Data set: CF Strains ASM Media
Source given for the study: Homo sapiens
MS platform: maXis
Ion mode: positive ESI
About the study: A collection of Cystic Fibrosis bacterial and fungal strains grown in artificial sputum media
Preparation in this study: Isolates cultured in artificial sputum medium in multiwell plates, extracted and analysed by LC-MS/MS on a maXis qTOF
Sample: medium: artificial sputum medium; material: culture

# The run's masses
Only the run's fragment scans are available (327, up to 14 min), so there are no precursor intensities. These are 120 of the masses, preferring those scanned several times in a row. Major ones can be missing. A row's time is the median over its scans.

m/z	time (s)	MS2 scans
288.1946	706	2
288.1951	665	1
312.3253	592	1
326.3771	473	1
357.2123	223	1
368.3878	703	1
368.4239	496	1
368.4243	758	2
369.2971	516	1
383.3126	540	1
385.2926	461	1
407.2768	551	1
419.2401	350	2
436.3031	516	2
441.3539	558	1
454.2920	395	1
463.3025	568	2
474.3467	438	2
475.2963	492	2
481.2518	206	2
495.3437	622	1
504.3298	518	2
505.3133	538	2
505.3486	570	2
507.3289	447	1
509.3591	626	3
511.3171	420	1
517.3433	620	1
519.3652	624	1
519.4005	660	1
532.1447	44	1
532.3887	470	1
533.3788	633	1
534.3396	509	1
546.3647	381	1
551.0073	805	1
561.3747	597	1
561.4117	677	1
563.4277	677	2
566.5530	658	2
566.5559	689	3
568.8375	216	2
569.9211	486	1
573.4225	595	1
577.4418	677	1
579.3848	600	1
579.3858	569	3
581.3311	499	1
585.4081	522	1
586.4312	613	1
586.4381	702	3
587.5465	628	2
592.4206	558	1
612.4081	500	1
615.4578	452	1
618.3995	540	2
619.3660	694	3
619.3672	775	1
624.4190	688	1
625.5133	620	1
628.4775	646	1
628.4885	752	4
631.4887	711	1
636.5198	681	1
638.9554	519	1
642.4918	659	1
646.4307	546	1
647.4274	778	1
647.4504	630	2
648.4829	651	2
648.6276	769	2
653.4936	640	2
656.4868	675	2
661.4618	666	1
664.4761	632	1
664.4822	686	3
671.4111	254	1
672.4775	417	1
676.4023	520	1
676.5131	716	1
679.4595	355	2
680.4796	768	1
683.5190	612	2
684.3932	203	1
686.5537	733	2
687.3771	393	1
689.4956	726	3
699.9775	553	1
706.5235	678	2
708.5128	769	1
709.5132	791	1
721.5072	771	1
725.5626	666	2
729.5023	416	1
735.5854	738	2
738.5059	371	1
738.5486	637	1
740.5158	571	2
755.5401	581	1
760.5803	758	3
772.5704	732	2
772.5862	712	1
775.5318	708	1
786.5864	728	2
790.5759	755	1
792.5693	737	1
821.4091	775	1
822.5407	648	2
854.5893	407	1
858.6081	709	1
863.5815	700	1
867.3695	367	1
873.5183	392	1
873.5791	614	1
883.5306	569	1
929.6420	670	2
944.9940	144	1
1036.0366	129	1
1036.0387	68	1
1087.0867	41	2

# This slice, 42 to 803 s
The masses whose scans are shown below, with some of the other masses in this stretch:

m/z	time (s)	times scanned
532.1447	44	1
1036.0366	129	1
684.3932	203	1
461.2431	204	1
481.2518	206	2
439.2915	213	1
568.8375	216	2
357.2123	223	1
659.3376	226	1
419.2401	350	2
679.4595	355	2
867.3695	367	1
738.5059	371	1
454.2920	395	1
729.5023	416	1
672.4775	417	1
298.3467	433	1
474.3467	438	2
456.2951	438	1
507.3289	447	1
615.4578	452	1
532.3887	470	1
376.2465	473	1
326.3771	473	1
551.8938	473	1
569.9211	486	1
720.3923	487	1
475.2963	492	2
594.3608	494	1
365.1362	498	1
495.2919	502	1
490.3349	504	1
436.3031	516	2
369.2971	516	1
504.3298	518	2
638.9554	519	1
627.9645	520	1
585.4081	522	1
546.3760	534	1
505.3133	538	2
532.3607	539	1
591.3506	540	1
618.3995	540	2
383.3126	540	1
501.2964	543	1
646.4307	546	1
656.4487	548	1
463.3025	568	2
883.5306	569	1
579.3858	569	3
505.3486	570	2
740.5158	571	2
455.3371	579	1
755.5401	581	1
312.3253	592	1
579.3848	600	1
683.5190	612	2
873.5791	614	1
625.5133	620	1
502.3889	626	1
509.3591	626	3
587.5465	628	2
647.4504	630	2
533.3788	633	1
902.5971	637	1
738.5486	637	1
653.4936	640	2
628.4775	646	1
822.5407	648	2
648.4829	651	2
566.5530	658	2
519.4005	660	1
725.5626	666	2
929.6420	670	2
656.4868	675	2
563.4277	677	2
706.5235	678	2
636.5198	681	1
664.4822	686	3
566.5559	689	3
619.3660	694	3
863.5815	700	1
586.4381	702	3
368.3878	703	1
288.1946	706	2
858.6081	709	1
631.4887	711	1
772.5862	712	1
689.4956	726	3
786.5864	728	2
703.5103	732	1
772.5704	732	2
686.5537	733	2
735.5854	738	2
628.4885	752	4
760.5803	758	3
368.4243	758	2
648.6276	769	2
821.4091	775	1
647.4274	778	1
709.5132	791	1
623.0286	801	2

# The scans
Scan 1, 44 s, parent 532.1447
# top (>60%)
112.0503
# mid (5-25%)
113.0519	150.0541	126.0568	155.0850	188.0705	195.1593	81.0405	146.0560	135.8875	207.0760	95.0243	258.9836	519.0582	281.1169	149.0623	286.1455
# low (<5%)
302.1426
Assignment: Tentatively Cc1cn(C2CC(OP(=O)(O)OCC3OC(n4ccc(N)nc4=O)CC3O)C(CO)O2)c(=O)[nH]c1=O (C19H26N5O11P, [M+H]+). (p = 0.60).
Annotated peaks:
  112.0503 C4H6N3O+
  146.0560 C4H8N3O3+
  155.0850 C12H11+
  195.1593 C10H19N4+
  207.0760 C10H11N2O3+
Candidates for C19H26N5O11P [M+H]+, with the chance of each:
  Cc1cn(C2CC(OP(=O)(O)OCC3OC(n4ccc(N)nc4=O)CC3O)C(CO)O2)c(=O)[nH]c1=O: 0.60
  something else: 0.40

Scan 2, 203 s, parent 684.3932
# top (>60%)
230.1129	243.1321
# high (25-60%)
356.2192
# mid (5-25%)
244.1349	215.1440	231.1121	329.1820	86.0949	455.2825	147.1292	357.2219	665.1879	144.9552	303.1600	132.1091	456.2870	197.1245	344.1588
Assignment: C31H54N7O10+; most likely C31H53N7O10 as [M+H]+. No structure assigned. This scan alone may not settle the call. (p = 0.77).
Annotated peaks:
  197.1245 C5H17N4O4+
  215.1440 C15H19O+
  230.1129 C9H16N3O4+
  231.1121 C13H15N2O2+
  456.2870 C26H38N3O4+

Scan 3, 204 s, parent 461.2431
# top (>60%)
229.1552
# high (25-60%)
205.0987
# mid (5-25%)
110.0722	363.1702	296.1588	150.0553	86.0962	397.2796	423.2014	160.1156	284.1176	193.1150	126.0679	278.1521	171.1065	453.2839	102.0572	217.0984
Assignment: By mass alone: 86.0962 C5H12N+.

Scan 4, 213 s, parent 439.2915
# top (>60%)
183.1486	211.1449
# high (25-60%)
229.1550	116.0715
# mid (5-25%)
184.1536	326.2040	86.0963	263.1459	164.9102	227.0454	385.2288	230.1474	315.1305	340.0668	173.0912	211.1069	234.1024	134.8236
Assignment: Tentative composition C22H39N4O5+. (p = 0.58).
Annotated peaks:
  86.0963 C5H12N+
  116.0715 C5H10NO2+
  173.0912 C7H13N2O3+
  183.1486 C10H19N2O+
  211.1069 C10H15N2O3+
  211.1449 C11H19N2O2+
  227.0454 C12H7N2O3+
  229.1550 C11H21N2O3+
  234.1024 C15H12N3+

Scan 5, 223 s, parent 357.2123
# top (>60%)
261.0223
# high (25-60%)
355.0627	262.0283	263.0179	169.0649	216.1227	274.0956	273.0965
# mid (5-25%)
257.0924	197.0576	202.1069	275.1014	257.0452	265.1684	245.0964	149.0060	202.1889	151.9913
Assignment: No annotation.

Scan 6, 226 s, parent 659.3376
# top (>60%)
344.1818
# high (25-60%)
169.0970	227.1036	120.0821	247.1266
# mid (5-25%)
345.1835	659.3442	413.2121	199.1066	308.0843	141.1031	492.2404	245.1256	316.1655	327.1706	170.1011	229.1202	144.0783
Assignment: By mass alone: 141.1031 C7H13N2O+, 120.0821 C8H10N+.

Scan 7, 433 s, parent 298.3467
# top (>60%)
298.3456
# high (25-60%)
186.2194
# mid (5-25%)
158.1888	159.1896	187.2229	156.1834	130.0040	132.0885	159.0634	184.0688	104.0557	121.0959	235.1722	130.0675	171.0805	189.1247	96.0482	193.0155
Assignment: Tentative composition C20H44N+. Much of the strong signal is not assigned to this ion.

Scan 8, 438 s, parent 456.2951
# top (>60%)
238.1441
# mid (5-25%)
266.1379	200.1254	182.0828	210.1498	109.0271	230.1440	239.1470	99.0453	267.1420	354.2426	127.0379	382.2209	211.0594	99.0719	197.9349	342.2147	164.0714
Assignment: By mass alone: 99.0453 C5H7O2+.

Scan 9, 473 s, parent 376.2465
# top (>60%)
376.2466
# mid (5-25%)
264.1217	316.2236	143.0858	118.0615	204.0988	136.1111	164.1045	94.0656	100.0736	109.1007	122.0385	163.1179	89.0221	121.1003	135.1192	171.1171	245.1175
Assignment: Tentative composition C22H34NO4+. This scan alone may not settle the call.

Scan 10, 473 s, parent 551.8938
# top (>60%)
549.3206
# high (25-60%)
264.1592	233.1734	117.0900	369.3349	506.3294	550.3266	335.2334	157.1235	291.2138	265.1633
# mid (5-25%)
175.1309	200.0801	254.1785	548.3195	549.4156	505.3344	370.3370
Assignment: By mass alone: 157.1235 C9H17O2+.

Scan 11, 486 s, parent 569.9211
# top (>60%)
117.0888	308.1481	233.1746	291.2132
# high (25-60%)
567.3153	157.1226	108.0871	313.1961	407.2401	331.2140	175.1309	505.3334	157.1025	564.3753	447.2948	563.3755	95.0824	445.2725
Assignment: By mass alone: 157.1025 C12H13+.

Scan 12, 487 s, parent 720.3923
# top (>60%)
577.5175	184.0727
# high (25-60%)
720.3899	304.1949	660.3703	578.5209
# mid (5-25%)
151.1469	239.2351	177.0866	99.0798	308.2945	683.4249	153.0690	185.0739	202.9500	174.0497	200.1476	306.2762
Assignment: Precursor loses C2H4O2 to 660.3703.

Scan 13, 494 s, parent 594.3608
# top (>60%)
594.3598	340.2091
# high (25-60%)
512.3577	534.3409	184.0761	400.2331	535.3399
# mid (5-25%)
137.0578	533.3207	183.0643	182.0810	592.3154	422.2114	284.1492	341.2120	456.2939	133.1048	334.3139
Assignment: Precursor loses C2H4O2 to 534.3409.

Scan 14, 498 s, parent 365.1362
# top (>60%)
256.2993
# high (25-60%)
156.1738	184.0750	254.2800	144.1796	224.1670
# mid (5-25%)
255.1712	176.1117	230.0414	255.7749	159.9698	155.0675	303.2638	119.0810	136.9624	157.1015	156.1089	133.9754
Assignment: By mass alone: 157.1015 C12H13+, 156.1738 C10H22N+, 119.0810 C4H11N2O2+.

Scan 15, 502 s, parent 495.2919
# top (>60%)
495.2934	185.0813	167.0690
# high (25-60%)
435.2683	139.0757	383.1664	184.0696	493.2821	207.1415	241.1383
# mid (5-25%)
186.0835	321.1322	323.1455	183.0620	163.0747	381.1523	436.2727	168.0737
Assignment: Precursor loses C2H4O2 to 435.2683.

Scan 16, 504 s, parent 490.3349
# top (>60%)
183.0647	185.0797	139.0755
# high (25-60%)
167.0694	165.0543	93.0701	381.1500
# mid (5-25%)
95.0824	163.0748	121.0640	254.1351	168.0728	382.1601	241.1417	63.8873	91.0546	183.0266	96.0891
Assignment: By mass alone: 93.0701 C7H9+, 91.0546 C7H7+.

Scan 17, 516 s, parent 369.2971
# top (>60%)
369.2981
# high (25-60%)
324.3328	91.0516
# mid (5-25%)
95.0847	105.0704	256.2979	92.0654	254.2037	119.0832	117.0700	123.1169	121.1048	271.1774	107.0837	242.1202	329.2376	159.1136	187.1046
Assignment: By mass alone: 123.1169 C9H15+, 117.0700 C9H9+, 105.0704 C8H9+.

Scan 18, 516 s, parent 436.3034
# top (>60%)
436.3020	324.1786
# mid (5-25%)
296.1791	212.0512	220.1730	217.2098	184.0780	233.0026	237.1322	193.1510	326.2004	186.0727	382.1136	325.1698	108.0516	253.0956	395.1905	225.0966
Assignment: Tentative composition C23H43NNaO5+.

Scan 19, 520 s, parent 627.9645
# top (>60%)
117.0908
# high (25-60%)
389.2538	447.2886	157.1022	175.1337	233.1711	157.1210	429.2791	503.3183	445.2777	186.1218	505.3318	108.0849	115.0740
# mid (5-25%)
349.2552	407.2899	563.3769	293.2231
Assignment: By mass alone: 157.1022 C12H13+.

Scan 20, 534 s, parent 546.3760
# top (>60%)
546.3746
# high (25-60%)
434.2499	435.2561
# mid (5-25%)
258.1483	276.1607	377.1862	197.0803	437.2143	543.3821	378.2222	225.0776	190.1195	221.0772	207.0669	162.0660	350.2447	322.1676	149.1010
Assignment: Tentative formulas, best first: C27H52N3O8+, score 0.10.

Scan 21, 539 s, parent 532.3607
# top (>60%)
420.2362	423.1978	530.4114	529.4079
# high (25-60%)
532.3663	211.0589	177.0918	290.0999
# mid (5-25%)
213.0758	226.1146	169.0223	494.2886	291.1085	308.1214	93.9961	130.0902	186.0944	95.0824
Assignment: No annotation.

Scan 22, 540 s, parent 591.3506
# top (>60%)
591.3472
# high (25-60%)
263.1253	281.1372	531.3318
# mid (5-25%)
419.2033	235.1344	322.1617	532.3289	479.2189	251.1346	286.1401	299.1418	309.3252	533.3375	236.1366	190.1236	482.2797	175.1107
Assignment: Precursor loses C2H4O2 to 531.3318.

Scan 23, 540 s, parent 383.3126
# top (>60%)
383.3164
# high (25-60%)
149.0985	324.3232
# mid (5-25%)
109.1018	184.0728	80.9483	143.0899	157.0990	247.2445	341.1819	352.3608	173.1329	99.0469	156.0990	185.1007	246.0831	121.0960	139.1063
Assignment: By mass alone: 173.1329 C13H17+, 121.0960 C4H13N2O2+, 109.1018 C8H13+.

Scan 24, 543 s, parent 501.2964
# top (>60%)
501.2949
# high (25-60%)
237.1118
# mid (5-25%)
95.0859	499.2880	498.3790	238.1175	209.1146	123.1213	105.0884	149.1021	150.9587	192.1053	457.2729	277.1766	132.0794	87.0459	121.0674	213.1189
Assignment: By mass alone: 95.0859 C7H11+.

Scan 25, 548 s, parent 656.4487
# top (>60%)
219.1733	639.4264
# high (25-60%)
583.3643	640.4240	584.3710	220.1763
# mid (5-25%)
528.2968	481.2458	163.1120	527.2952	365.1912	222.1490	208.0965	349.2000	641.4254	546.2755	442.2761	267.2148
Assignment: Unassigned.

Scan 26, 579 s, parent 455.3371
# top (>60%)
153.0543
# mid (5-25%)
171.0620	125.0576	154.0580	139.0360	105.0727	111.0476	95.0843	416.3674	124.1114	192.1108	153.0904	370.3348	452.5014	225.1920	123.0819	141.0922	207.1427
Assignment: [M+H-H2O]+ of C27H44N4O3; a weak lead is CN(C)CCNC(=O)C(C)(C)NC(=O)c1cc2c(n(CC3CCCCC3)c1=O)CCCCCC2 or something close to it. (p = 0.58).
Annotated peaks:
  95.0843 C7H11+
  123.0819 C8H11O+
  124.1114 C8H14N+
  141.0922 C8H13O2+
  153.0904 C9H13O2+
Candidates for C27H44N4O3 [M+H-H2O]+, with the chance of each:
  CN(C)CCNC(=O)C(C)(C)NC(=O)c1cc2c(n(CC3CCCCC3)c1=O)CCCCCC2: 0.43
  something else: 0.57

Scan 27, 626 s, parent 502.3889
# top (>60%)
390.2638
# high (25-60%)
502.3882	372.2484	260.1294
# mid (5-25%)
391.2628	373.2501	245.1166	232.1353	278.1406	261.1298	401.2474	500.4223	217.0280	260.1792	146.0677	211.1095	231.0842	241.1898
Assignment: Tentative composition C31H52NO4+. (p = 0.60). Likely class: Quinolines and derivatives.
Annotated peaks:
  245.1166 C15H17O3+
  260.1294 C15H18NO3+
  278.1406 C15H20NO4+
  390.2638 C23H36NO4+
  502.3882 precursor

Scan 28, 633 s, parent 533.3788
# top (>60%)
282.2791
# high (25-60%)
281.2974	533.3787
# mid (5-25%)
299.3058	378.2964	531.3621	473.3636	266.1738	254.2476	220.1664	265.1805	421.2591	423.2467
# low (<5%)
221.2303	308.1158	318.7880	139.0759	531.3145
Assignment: Tentative formulas, best first: C27H53N2O8+, score 0.12.

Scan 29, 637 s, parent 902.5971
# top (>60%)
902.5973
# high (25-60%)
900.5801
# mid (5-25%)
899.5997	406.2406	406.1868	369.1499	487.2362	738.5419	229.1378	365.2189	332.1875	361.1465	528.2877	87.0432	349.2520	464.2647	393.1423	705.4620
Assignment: By mass alone: 87.0432 C4H7O2+.

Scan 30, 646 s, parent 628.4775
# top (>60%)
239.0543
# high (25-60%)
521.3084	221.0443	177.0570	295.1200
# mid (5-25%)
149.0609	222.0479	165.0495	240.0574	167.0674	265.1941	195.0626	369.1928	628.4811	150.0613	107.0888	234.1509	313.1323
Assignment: Tentative composition C35H66NO8+. This scan alone may not settle the call.

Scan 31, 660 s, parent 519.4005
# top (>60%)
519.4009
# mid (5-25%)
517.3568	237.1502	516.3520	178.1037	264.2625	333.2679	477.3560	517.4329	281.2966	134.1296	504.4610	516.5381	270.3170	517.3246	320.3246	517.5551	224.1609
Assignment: Precursor loses C3H6 to 477.3560. By mass alone: 134.1296 C5H16N3O+.

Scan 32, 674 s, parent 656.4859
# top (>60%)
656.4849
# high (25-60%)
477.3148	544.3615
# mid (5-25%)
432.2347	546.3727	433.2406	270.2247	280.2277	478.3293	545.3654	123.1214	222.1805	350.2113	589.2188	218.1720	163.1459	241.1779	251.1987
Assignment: Unassigned.

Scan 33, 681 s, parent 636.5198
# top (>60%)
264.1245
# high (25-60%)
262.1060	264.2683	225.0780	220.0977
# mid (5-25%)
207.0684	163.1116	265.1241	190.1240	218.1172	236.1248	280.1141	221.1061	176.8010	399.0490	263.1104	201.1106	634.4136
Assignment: Tentative composition C38H70NO6+. (p = 0.64).
Annotated peaks:
  163.1116 C11H15O+
  190.1240 C12H16NO+
  201.1106 C10H17O4+
  218.1172 C13H16NO2+
  220.0977 C12H14NO3+
  262.1060 C14H16NO4+
  264.1245 C14H18NO4+
  264.2683 C18H34N+
  265.1241 C18H17O2+

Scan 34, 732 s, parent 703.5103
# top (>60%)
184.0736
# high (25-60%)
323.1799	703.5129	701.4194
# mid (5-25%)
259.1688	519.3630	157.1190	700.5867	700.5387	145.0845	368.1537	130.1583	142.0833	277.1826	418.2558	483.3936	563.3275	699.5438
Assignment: By mass alone: 130.1583 C8H20N+.

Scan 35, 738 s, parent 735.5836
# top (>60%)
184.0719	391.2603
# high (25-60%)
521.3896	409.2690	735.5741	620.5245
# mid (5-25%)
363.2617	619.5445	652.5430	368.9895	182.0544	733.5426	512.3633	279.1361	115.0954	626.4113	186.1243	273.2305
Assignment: Unassigned.

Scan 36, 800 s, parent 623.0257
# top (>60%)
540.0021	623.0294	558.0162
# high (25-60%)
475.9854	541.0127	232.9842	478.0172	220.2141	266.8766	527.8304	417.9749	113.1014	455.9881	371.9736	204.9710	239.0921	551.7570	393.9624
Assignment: Reads as inorganic or metal-containing ion. This scan alone may not settle the call. (p = 0.78)

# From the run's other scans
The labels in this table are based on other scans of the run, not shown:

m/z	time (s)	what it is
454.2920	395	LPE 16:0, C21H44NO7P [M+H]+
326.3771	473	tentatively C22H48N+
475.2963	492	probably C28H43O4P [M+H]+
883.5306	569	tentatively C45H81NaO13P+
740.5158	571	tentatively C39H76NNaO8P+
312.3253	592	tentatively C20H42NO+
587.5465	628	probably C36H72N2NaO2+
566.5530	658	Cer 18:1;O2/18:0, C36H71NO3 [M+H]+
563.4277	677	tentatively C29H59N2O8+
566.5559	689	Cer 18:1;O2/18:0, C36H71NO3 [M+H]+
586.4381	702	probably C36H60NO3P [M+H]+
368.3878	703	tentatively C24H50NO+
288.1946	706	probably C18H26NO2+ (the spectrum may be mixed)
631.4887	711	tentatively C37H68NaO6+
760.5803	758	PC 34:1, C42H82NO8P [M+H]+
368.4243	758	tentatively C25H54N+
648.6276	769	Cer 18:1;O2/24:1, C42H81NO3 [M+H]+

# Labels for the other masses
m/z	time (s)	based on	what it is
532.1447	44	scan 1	tentatively Cc1cn(C2CC(OP(=O)(O)OCC3OC(n4ccc(N)nc4=O)CC3O)C(CO)O2)c(=O)[nH]c1=O, C19H26N5O11P [M+H]+
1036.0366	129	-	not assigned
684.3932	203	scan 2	probably C31H53N7O10 [M+H]+
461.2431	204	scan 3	not assigned
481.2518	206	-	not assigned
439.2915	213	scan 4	tentatively C22H39N4O5+
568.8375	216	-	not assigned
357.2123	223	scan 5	not assigned
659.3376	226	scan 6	not assigned
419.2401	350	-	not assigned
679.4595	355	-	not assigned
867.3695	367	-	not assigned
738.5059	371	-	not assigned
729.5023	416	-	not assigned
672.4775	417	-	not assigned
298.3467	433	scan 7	tentatively C20H44N+ (the spectrum may be mixed)
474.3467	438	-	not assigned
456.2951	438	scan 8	not assigned
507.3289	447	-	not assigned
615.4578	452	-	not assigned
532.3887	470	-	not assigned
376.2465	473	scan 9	tentatively C22H34NO4+
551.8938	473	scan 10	not assigned
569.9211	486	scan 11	not assigned
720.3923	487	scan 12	not assigned
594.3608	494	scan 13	not assigned
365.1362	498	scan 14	not assigned
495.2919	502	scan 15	not assigned
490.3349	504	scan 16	not assigned
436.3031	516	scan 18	tentatively C23H43NNaO5+
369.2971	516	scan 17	not assigned
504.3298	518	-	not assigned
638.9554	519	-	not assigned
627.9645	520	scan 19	not assigned
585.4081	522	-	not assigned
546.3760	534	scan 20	not assigned
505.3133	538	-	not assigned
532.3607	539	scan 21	not assigned
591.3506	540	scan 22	not assigned
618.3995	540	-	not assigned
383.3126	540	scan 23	not assigned
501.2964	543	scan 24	not assigned
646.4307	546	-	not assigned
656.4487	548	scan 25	not assigned
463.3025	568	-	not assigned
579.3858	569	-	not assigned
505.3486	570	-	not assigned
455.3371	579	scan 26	tentatively CN(C)CCNC(=O)C(C)(C)NC(=O)c1cc2c(n(CC3CCCCC3)c1=O)CCCCCC2 or an isomer, C27H44N4O3 [M+H-H2O]+
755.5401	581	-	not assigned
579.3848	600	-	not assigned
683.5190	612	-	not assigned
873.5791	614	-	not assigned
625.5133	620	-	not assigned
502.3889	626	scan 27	tentatively C31H52NO4+
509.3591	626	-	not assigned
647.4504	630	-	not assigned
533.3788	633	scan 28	not assigned
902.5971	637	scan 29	not assigned
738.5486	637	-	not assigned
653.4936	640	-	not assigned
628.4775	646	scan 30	tentatively C35H66NO8+
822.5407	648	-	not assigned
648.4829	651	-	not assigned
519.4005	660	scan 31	not assigned
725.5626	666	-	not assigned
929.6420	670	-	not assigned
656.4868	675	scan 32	not assigned
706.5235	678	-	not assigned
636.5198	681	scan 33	tentatively C38H70NO6+
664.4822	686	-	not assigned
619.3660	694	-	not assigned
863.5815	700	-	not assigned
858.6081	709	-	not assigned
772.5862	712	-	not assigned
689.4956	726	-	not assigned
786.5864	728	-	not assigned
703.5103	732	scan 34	not assigned
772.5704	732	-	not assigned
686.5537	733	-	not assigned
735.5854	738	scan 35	not assigned
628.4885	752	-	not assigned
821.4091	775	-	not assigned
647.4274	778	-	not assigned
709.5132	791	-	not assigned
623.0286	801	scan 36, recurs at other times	probably an inorganic or metal-containing ion (perhaps background, or a peak's tail)